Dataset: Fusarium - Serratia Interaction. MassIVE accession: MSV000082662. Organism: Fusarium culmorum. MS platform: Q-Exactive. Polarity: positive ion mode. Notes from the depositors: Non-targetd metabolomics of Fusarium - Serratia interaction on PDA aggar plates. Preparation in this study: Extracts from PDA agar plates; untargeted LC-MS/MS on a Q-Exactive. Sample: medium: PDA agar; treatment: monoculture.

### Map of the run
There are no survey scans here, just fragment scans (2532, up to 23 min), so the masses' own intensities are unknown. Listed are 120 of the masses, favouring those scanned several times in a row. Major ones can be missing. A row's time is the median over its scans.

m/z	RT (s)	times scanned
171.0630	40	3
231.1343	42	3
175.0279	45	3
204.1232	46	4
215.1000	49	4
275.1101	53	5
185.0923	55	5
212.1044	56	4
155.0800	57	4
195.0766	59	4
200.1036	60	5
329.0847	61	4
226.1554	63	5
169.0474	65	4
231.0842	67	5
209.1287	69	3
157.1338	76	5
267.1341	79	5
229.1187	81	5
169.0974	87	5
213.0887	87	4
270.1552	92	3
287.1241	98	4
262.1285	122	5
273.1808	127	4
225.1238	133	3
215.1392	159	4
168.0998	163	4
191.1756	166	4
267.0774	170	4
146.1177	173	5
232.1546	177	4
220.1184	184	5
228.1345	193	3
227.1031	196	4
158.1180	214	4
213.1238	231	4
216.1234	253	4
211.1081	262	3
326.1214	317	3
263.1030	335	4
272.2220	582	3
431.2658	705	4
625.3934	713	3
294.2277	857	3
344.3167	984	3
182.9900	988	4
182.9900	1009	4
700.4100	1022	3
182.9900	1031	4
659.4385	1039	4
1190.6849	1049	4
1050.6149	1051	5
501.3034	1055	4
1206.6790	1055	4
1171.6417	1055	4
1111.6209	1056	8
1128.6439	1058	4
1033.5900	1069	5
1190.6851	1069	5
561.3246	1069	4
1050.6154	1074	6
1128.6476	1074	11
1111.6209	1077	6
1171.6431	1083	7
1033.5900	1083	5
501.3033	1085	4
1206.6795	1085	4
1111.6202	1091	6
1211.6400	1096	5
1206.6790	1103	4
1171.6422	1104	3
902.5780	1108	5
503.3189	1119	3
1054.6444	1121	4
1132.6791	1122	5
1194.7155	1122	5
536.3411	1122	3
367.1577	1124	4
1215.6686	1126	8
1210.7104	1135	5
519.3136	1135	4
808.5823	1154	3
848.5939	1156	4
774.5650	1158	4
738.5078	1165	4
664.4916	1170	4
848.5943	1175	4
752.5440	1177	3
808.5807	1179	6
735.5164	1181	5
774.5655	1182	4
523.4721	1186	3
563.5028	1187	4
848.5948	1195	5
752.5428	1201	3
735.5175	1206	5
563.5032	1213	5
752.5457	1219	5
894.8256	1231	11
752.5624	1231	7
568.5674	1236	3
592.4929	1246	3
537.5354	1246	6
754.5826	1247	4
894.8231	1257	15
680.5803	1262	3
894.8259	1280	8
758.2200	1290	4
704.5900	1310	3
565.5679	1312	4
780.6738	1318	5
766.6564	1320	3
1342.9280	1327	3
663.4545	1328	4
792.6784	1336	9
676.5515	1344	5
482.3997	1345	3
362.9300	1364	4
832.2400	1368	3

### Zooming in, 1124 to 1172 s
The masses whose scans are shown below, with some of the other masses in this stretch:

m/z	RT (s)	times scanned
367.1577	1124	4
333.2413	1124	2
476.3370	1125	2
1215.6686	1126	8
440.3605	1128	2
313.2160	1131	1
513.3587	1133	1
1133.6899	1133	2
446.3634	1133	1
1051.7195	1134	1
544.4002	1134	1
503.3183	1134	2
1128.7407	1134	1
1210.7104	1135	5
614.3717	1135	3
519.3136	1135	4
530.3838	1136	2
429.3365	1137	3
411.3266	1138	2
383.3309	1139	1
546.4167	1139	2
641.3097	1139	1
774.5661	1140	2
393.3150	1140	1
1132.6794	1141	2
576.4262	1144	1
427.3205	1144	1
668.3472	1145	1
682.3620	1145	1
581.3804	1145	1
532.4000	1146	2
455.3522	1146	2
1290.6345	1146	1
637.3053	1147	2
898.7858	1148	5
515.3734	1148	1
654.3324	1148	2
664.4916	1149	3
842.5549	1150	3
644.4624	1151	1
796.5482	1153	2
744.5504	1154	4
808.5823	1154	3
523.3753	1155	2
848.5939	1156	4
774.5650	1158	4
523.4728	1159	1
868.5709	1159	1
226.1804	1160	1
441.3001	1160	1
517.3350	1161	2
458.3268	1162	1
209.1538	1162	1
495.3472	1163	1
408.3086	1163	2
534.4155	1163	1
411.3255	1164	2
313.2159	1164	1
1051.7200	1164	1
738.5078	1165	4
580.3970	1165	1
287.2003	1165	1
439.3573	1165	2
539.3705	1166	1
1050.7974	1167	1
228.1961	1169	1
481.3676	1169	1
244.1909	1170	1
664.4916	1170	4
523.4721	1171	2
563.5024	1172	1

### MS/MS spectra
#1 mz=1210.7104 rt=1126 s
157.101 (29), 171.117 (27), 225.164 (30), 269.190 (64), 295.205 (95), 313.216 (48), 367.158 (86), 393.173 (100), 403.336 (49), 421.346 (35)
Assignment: Fragments with one fitting formula: 171.117 C13H15+, 157.101 C12H13+.

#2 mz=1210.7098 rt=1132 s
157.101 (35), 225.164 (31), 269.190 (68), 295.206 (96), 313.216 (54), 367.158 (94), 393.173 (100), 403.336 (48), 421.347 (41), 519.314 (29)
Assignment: Fragments with one fitting formula: 157.101 C12H13+.

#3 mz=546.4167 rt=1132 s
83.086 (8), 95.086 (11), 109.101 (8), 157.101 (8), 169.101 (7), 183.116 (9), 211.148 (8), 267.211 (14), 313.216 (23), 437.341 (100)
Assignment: Fragments with one fitting formula: 169.101 C13H13+, 157.101 C12H13+, 109.101 C8H13+, 95.086 C7H11+, 83.086 C6H11+.

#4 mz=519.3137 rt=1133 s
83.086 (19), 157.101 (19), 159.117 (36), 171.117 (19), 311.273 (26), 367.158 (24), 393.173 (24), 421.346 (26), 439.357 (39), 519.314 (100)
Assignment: Neutral losses: SO3 to 439.357. Tentative formulas, best first: C30H47O5S+ 0.78. Under C30H47O5S+: fragments: 439.357 C30H47O2+, 421.346 C30H45O+, 393.173 C21H29O5S+, 367.158 C19H27O5S+, 311.273 C23H35+, 171.117 C13H15+, 159.117 C12H15+, 157.101 C12H13+, 83.086 C6H11+.

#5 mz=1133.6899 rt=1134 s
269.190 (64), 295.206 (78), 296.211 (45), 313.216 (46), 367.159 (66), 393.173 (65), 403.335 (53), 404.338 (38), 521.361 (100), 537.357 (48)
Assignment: Unknown.

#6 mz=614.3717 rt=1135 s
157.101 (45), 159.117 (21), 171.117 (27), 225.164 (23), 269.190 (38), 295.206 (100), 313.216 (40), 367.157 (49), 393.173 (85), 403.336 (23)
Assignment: Fragments with one fitting formula: 171.117 C13H15+, 159.117 C12H15+, 157.101 C12H13+.

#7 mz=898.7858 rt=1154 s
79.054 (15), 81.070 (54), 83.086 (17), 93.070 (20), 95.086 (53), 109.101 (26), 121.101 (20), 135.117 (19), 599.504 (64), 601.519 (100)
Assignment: [M+NH4]+ of TG 54:5, C57H100O6 (rule-based lipid annotation).
Peak assignments: 79.054 C6H7+; 81.070 C6H9+; 83.086 C6H11+; 93.070 C7H9+; 95.086 C7H11+; 109.101 C8H13+; 121.101 C9H13+; 135.117 C10H15+; 599.504 C39H67O4+; 601.519 C39H69O4+

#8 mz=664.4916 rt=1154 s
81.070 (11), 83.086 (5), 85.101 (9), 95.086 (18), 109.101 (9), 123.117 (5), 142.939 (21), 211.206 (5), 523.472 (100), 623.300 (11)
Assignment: [M+H]+ of PE 30:0, C35H70NO8P (rule-based lipid annotation).
Peak assignments: 81.070 C6H9+; 83.086 C6H11+; 85.101 C6H13+; 95.086 C7H11+; 109.101 C8H13+; 123.117 C9H15+; 211.206 C14H27O+; 523.472 C33H63O4+

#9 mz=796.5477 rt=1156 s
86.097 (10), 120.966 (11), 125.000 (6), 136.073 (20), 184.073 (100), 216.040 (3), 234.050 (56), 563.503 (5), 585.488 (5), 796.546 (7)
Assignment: The ion is C42H80NNaO9P+. Another ion of the same compound would help confirm this.
Peak assignments: 86.097 C5H12N+; 136.073 C6H11NNaO+; 234.050 C6H14NNaO5P+; 796.546 C42H80NNaO9P+ (precursor)

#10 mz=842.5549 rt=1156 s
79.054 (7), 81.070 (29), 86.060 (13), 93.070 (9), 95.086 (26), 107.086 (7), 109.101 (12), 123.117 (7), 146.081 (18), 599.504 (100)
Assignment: Likely formula C45H80NO11P ([M+H]+, ion C45H81NO11P+).
Peak assignments: 79.054 C6H7+; 81.070 C6H9+; 86.060 C4H8NO+; 93.070 C7H9+; 95.086 C7H11+; 107.086 C8H11+; 109.101 C8H13+; 123.117 C9H15+; 146.081 C6H12NO3+; 599.504 C39H67O4+

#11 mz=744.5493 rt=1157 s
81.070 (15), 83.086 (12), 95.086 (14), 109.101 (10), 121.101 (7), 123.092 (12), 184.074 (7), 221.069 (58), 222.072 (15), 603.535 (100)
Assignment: Fragments with one fitting formula: 123.092 C7H11N2+, 121.101 C9H13+, 109.101 C8H13+, 95.086 C7H11+, 83.086 C6H11+, 81.070 C6H9+.

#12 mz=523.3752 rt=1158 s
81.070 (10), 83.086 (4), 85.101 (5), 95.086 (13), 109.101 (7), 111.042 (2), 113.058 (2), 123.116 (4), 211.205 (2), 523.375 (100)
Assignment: Fragments with one fitting formula: 123.116 C9H15+, 109.101 C8H13+, 95.086 C7H11+, 85.101 C6H13+, 83.086 C6H11+, 81.070 C6H9+.

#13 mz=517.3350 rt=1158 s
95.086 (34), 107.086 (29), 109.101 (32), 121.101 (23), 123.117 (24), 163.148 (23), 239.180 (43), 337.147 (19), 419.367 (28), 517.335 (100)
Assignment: Fragments with one fitting formula: 163.148 C12H19+, 123.117 C9H15+, 121.101 C9H13+, 109.101 C8H13+, 107.086 C8H11+, 95.086 C7H11+. Tentative formulas, best first: C31H49O4S+ 0.47; C25H50NaO9+ 0.14.

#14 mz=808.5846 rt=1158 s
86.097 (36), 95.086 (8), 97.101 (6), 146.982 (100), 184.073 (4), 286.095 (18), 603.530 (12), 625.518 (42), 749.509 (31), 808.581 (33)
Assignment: Likely formula C44H84NO8P ([M+Na]+, ion C44H84NNaO8P+). Class: Glycerophospholipids.
Peak assignments: 86.097 C5H12N+; 95.086 C7H11+; 97.101 C7H13+; 146.982 C2H5NaO4P+; 749.509 C41H75NaO8P+; 808.581 C44H84NNaO8P+ (precursor)

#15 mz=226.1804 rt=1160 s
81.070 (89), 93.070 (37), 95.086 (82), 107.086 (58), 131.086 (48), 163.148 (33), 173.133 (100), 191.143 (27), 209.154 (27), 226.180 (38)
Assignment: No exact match. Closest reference: Brassylic acid, O=C(O)CCCCCCCCCCCC(=O)O ([M+H-H2O]+ 227.1642), shifted by -0.9840 (+HN -O). Ion formula C13H24NO2+. Likely change: O replaced by NH (such as acid to amide). The link is tentative.
Peak assignments: 81.070 C6H9+; 93.070 C7H9+; 95.086 C7H11+; 107.086 C8H11+; 131.086 C10H11+; 163.148 C12H19+; 173.133 C13H17+; 191.143 C13H19O+; 209.154 C13H21O2+; 226.180 C13H24NO2+ (precursor)

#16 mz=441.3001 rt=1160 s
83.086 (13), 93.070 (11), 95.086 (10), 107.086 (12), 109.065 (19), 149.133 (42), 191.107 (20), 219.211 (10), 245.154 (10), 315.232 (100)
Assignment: Tentative composition C28H41O4+.
Peak assignments: 83.086 C6H11+; 93.070 C7H9+; 95.086 C7H11+; 107.086 C8H11+; 109.065 C7H9O+; 149.133 C11H17+; 191.107 C12H15O2+; 219.211 C16H27+; 245.154 C16H21O2+; 315.232 C21H31O2+

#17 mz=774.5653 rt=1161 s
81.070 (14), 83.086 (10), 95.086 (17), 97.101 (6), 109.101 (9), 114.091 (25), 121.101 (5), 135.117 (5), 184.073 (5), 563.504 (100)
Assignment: [M+H]+ of C42H80NO9P; a weak lead is CCCCCCCCC=CCCCCCCCC(=O)OC(COC(=O)CCCCCCCCCCCC)COP(=O)(O)OCCNC(=O)CCCCC or something close to it.
Peak assignments: 81.070 C6H9+; 83.086 C6H11+; 95.086 C7H11+; 97.101 C7H13+; 109.101 C8H13+; 114.091 C6H12NO+; 121.101 C9H13+; 135.117 C10H15+; 184.073 C5H15NO4P+; 563.504 C36H67O4+

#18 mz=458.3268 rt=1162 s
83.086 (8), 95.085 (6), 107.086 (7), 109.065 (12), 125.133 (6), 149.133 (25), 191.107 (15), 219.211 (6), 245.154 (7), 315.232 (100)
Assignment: The ion is C28H44NO4+. Class: Prenol lipids.
Peak assignments: 83.086 C6H11+; 95.085 C7H11+; 107.086 C8H11+; 109.065 C7H9O+; 125.133 C9H17+; 149.133 C11H17+; 191.107 C12H15O2+; 219.211 C16H27+; 245.154 C16H21O2+; 315.232 C21H31O2+

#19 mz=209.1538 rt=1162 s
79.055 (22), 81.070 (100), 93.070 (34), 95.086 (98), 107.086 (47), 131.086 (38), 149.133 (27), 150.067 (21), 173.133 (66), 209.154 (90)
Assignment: The ion is C13H21O2+.
Peak assignments: 79.055 C6H7+; 81.070 C6H9+; 93.070 C7H9+; 95.086 C7H11+; 107.086 C8H11+; 131.086 C10H11+; 149.133 C11H17+; 173.133 C13H17+; 209.154 C13H21O2+ (precursor)

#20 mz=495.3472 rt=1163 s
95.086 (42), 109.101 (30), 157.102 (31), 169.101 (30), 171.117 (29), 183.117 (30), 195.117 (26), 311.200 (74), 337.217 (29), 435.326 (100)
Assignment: The ion is C32H47O4+.
Peak assignments: 95.086 C7H11+; 109.101 C8H13+; 157.102 C12H13+; 169.101 C13H13+; 171.117 C13H15+; 183.117 C14H15+; 195.117 C15H15+; 311.200 C21H27O2+; 337.217 C23H29O2+; 435.326 C30H43O2+
Possible structures for C32H48O5 [M+H-H2O]+ (probability): Ganoderic Acid X, CC(=O)OC1CC(C(C)CCC=C(C)C(=O)O)C2(C)CC=C3C(=CCC4C3(C)CCC(O)C4(C)C)C12C 0.09; Ganoderic acid Mf, CC(=O)OC1CCC2(C)C3=CCC4(C)C(C(C)CCC=C(C)C(=O)O)CC(O)C4(C)C3=CCC2C1(C)C 0.05; not listed 0.86

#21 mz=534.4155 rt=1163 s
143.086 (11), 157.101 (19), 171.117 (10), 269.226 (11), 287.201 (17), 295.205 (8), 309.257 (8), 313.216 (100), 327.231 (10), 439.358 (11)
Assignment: The ion is C32H56NO5+. Another ion of the same compound would help confirm this. Some main peaks are unassigned, so the spectrum may be mixed.

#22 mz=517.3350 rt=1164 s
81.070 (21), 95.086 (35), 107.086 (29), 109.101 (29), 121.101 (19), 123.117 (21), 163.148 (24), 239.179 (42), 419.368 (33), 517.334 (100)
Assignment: Fragments with one fitting formula: 163.148 C12H19+, 123.117 C9H15+, 121.101 C9H13+, 109.101 C8H13+, 107.086 C8H11+, 95.086 C7H11+, 81.070 C6H9+. Tentative formulas, best first: C31H49O4S+ 0.47.

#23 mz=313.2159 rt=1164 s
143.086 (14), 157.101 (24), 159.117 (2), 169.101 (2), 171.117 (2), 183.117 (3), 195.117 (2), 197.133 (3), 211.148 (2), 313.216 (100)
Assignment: The ion is C21H29O2+.
Peak assignments: 143.086 C11H11+; 157.101 C12H13+; 159.117 C12H15+; 169.101 C13H13+; 171.117 C13H15+; 183.117 C14H15+; 195.117 C15H15+; 197.133 C15H17+; 211.148 C16H19+; 313.216 C21H29O2+ (precursor)
Possible structures for C21H28O2 [M+H]+ (probability): Tibolone, C#CC1(O)CCC2C3C(C)CC4=C(CCC(=O)C4)C3CCC21C 0.24; C#CC1(O)CCC2C3CC=C4CC(O)C=CC4(C)C3CCC21C 0.18; CC(=O)C1CCC2c3cc4c(c(C)c3CCC12C)CC(O)CC4 0.04; not listed 0.54

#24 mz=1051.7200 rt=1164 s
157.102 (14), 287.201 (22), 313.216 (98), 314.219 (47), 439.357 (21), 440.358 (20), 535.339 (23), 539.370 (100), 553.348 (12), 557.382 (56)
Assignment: Fragments with one fitting formula: 157.102 C12H13+.

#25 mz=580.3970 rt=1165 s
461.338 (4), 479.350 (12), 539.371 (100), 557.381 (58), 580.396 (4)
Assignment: Tentative composition C34H55NNaO5+. Another ion of the same compound would help confirm this.
Peak assignments: 461.338 C30H46NaO2+; 479.350 C30H48NaO3+; 539.371 C32H52NaO5+; 580.396 C34H55NNaO5+ (precursor)

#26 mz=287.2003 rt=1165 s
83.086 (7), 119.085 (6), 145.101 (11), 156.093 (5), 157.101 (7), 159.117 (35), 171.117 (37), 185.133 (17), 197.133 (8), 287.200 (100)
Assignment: The ion is C19H27O2+.
Peak assignments: 83.086 C6H11+; 119.085 C9H11+; 145.101 C11H13+; 156.093 C12H12+•; 157.101 C12H13+; 159.117 C12H15+; 171.117 C13H15+; 185.133 C14H17+; 197.133 C15H17+; 287.200 C19H27O2+ (precursor)

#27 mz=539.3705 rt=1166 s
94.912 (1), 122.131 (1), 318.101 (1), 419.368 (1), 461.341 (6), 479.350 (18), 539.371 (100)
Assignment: The ion is C32H52NaO5+.
Peak assignments: 419.368 C31H47+; 479.350 C30H48NaO3+; 539.371 C32H52NaO5+ (precursor)

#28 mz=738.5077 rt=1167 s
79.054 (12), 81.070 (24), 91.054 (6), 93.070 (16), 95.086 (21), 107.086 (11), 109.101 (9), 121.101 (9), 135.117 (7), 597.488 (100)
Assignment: phosphatidylethanolamine; PE 36:5; C41H72NO8P; [M+H]+.
Peak assignments: 79.054 C6H7+; 81.070 C6H9+; 91.054 C7H7+; 93.070 C7H9+; 95.086 C7H11+; 107.086 C8H11+; 109.101 C8H13+; 121.101 C9H13+; 135.117 C10H15+; 597.488 C39H65O4+

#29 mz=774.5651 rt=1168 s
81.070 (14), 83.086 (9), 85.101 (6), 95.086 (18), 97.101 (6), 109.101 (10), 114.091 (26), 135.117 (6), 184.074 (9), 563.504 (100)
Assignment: [M+H]+ of C42H80NO9P; a weak lead is CCCCCCCCC=CCCCCCCCC(=O)OC(COC(=O)CCCCCCCCCCCC)COP(=O)(O)OCCNC(=O)CCCCC or something close to it.
Peak assignments: 81.070 C6H9+; 83.086 C6H11+; 85.101 C6H13+; 95.086 C7H11+; 97.101 C7H13+; 109.101 C8H13+; 114.091 C6H12NO+; 135.117 C10H15+; 184.074 C5H15NO4P+; 563.504 C36H67O4+

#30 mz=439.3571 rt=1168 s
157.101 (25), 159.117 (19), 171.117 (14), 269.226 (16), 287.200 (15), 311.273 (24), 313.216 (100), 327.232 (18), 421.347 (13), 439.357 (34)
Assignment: The ion is C30H47O2+.
Peak assignments: 157.101 C12H13+; 159.117 C12H15+; 171.117 C13H15+; 269.226 C20H29+; 287.200 C19H27O2+; 311.273 C23H35+; 313.216 C21H29O2+; 327.232 C22H31O2+; 421.347 C30H45O+; 439.357 C30H47O2+ (precursor)

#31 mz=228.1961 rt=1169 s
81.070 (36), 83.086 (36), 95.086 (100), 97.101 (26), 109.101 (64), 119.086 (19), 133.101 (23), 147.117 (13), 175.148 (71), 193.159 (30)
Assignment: The ion is C13H26NO2+. Class: Fatty Acyls.
Peak assignments: 81.070 C6H9+; 83.086 C6H11+; 95.086 C7H11+; 97.101 C7H13+; 109.101 C8H13+; 119.086 C9H11+; 133.101 C10H13+; 147.117 C11H15+; 175.148 C13H19+; 193.159 C13H21O+

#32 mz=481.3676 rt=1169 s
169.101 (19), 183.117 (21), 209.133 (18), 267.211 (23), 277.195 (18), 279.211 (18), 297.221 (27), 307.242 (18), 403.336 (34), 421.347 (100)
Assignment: The ion is C32H49O3+.
Peak assignments: 169.101 C13H13+; 183.117 C14H15+; 209.133 C16H17+; 267.211 C20H27+; 277.195 C21H25+; 279.211 C21H27+; 297.221 C21H29O+; 307.242 C23H31+; 403.336 C30H43+; 421.347 C30H45O+

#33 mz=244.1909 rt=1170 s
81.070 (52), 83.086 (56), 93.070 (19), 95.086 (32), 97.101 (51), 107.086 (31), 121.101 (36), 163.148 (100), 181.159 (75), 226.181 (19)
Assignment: The ion is C13H26NO3+.
Peak assignments: 81.070 C6H9+; 83.086 C6H11+; 93.070 C7H9+; 95.086 C7H11+; 97.101 C7H13+; 107.086 C8H11+; 121.101 C9H13+; 163.148 C12H19+; 181.159 C12H21O+; 226.181 C13H24NO2+

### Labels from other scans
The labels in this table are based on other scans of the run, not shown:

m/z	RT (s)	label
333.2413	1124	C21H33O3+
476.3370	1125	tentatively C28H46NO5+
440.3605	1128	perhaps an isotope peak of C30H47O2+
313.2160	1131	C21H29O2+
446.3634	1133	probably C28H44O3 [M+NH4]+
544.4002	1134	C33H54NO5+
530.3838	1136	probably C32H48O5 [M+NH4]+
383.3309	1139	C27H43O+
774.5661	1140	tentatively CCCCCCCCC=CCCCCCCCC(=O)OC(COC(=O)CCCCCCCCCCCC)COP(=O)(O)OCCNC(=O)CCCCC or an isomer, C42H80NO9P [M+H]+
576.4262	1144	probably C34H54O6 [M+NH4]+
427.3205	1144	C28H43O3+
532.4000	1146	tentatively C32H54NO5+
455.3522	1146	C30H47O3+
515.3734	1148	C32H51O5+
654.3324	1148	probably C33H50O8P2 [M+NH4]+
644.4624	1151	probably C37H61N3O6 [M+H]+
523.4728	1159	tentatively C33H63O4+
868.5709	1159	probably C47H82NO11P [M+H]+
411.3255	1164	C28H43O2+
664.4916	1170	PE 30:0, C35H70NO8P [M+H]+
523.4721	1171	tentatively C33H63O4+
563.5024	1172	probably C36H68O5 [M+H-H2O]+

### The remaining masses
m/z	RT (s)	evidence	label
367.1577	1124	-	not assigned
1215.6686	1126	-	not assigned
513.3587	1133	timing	probably [M+H]+ of the molecule that gives 530.3838 (C32H48O5)
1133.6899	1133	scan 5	not assigned
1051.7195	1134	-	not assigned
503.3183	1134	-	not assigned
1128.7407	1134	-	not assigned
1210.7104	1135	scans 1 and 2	not assigned
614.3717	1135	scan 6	not assigned
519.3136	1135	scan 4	not assigned
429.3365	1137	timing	probably [M+H]+ of the molecule that gives 446.3634 (C28H44O3)
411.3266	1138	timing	probably [M+H-H2O]+ of the molecule that gives 446.3634 (C28H44O3)
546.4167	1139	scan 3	not assigned
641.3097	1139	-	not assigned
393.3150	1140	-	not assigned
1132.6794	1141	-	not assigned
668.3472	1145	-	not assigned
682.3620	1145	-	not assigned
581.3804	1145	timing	probably [M+Na]+ of the molecule that gives 576.4262 (C34H54O6)
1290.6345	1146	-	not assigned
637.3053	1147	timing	probably [M+H]+ of the molecule that gives 654.3324 (C33H50O8P2)
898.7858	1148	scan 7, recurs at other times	TG 54:5, C57H100O6 [M+NH4]+ (perhaps background, or a peak's tail)
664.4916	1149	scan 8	PE 30:0, C35H70NO8P [M+H]+
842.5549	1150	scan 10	probably C45H80NO11P [M+H]+
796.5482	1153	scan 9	probably C42H80NNaO9P+
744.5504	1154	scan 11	not assigned
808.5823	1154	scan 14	probably C44H84NO8P [M+Na]+
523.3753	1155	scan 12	not assigned
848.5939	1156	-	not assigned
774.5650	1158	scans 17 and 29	tentatively CCCCCCCCC=CCCCCCCCC(=O)OC(COC(=O)CCCCCCCCCCCC)COP(=O)(O)OCCNC(=O)CCCCC or an isomer, C42H80NO9P [M+H]+
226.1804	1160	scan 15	C13H24NO2+
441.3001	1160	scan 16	tentatively C28H41O4+
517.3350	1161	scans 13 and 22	not assigned
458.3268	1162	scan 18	C28H44NO4+
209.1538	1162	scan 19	C13H21O2+
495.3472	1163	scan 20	C32H47O4+
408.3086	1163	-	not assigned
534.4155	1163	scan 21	probably C32H56NO5+ (the spectrum may be mixed)
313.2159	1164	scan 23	C21H29O2+
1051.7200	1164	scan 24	not assigned
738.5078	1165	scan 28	PE 36:5, C41H72NO8P [M+H]+
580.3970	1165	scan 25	tentatively C34H55NNaO5+
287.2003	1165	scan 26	C19H27O2+
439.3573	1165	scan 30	C30H47O2+
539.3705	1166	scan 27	C32H52NaO5+
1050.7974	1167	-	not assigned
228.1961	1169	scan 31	C13H26NO2+
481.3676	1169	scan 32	C32H49O3+
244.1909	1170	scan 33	C13H26NO3+

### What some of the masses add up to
- At 1133 s, 3 masses probably come from one molecule, C28H44O3: 446.3634 [M+NH4]+, 429.3365 [M+H]+ and 411.3266 [M+H-H2O]+.
- At 1136 s, 2 masses probably come from one molecule, C32H48O5: 530.3838 [M+NH4]+ and 513.3587 [M+H]+.
- At 1144 s, 2 masses probably come from one molecule, C34H54O6: 576.4262 [M+NH4]+ and 581.3804 [M+Na]+.
- At 1148 s, 2 masses probably come from one molecule, C33H50O8P2: 654.3324 [M+NH4]+ and 637.3053 [M+H]+.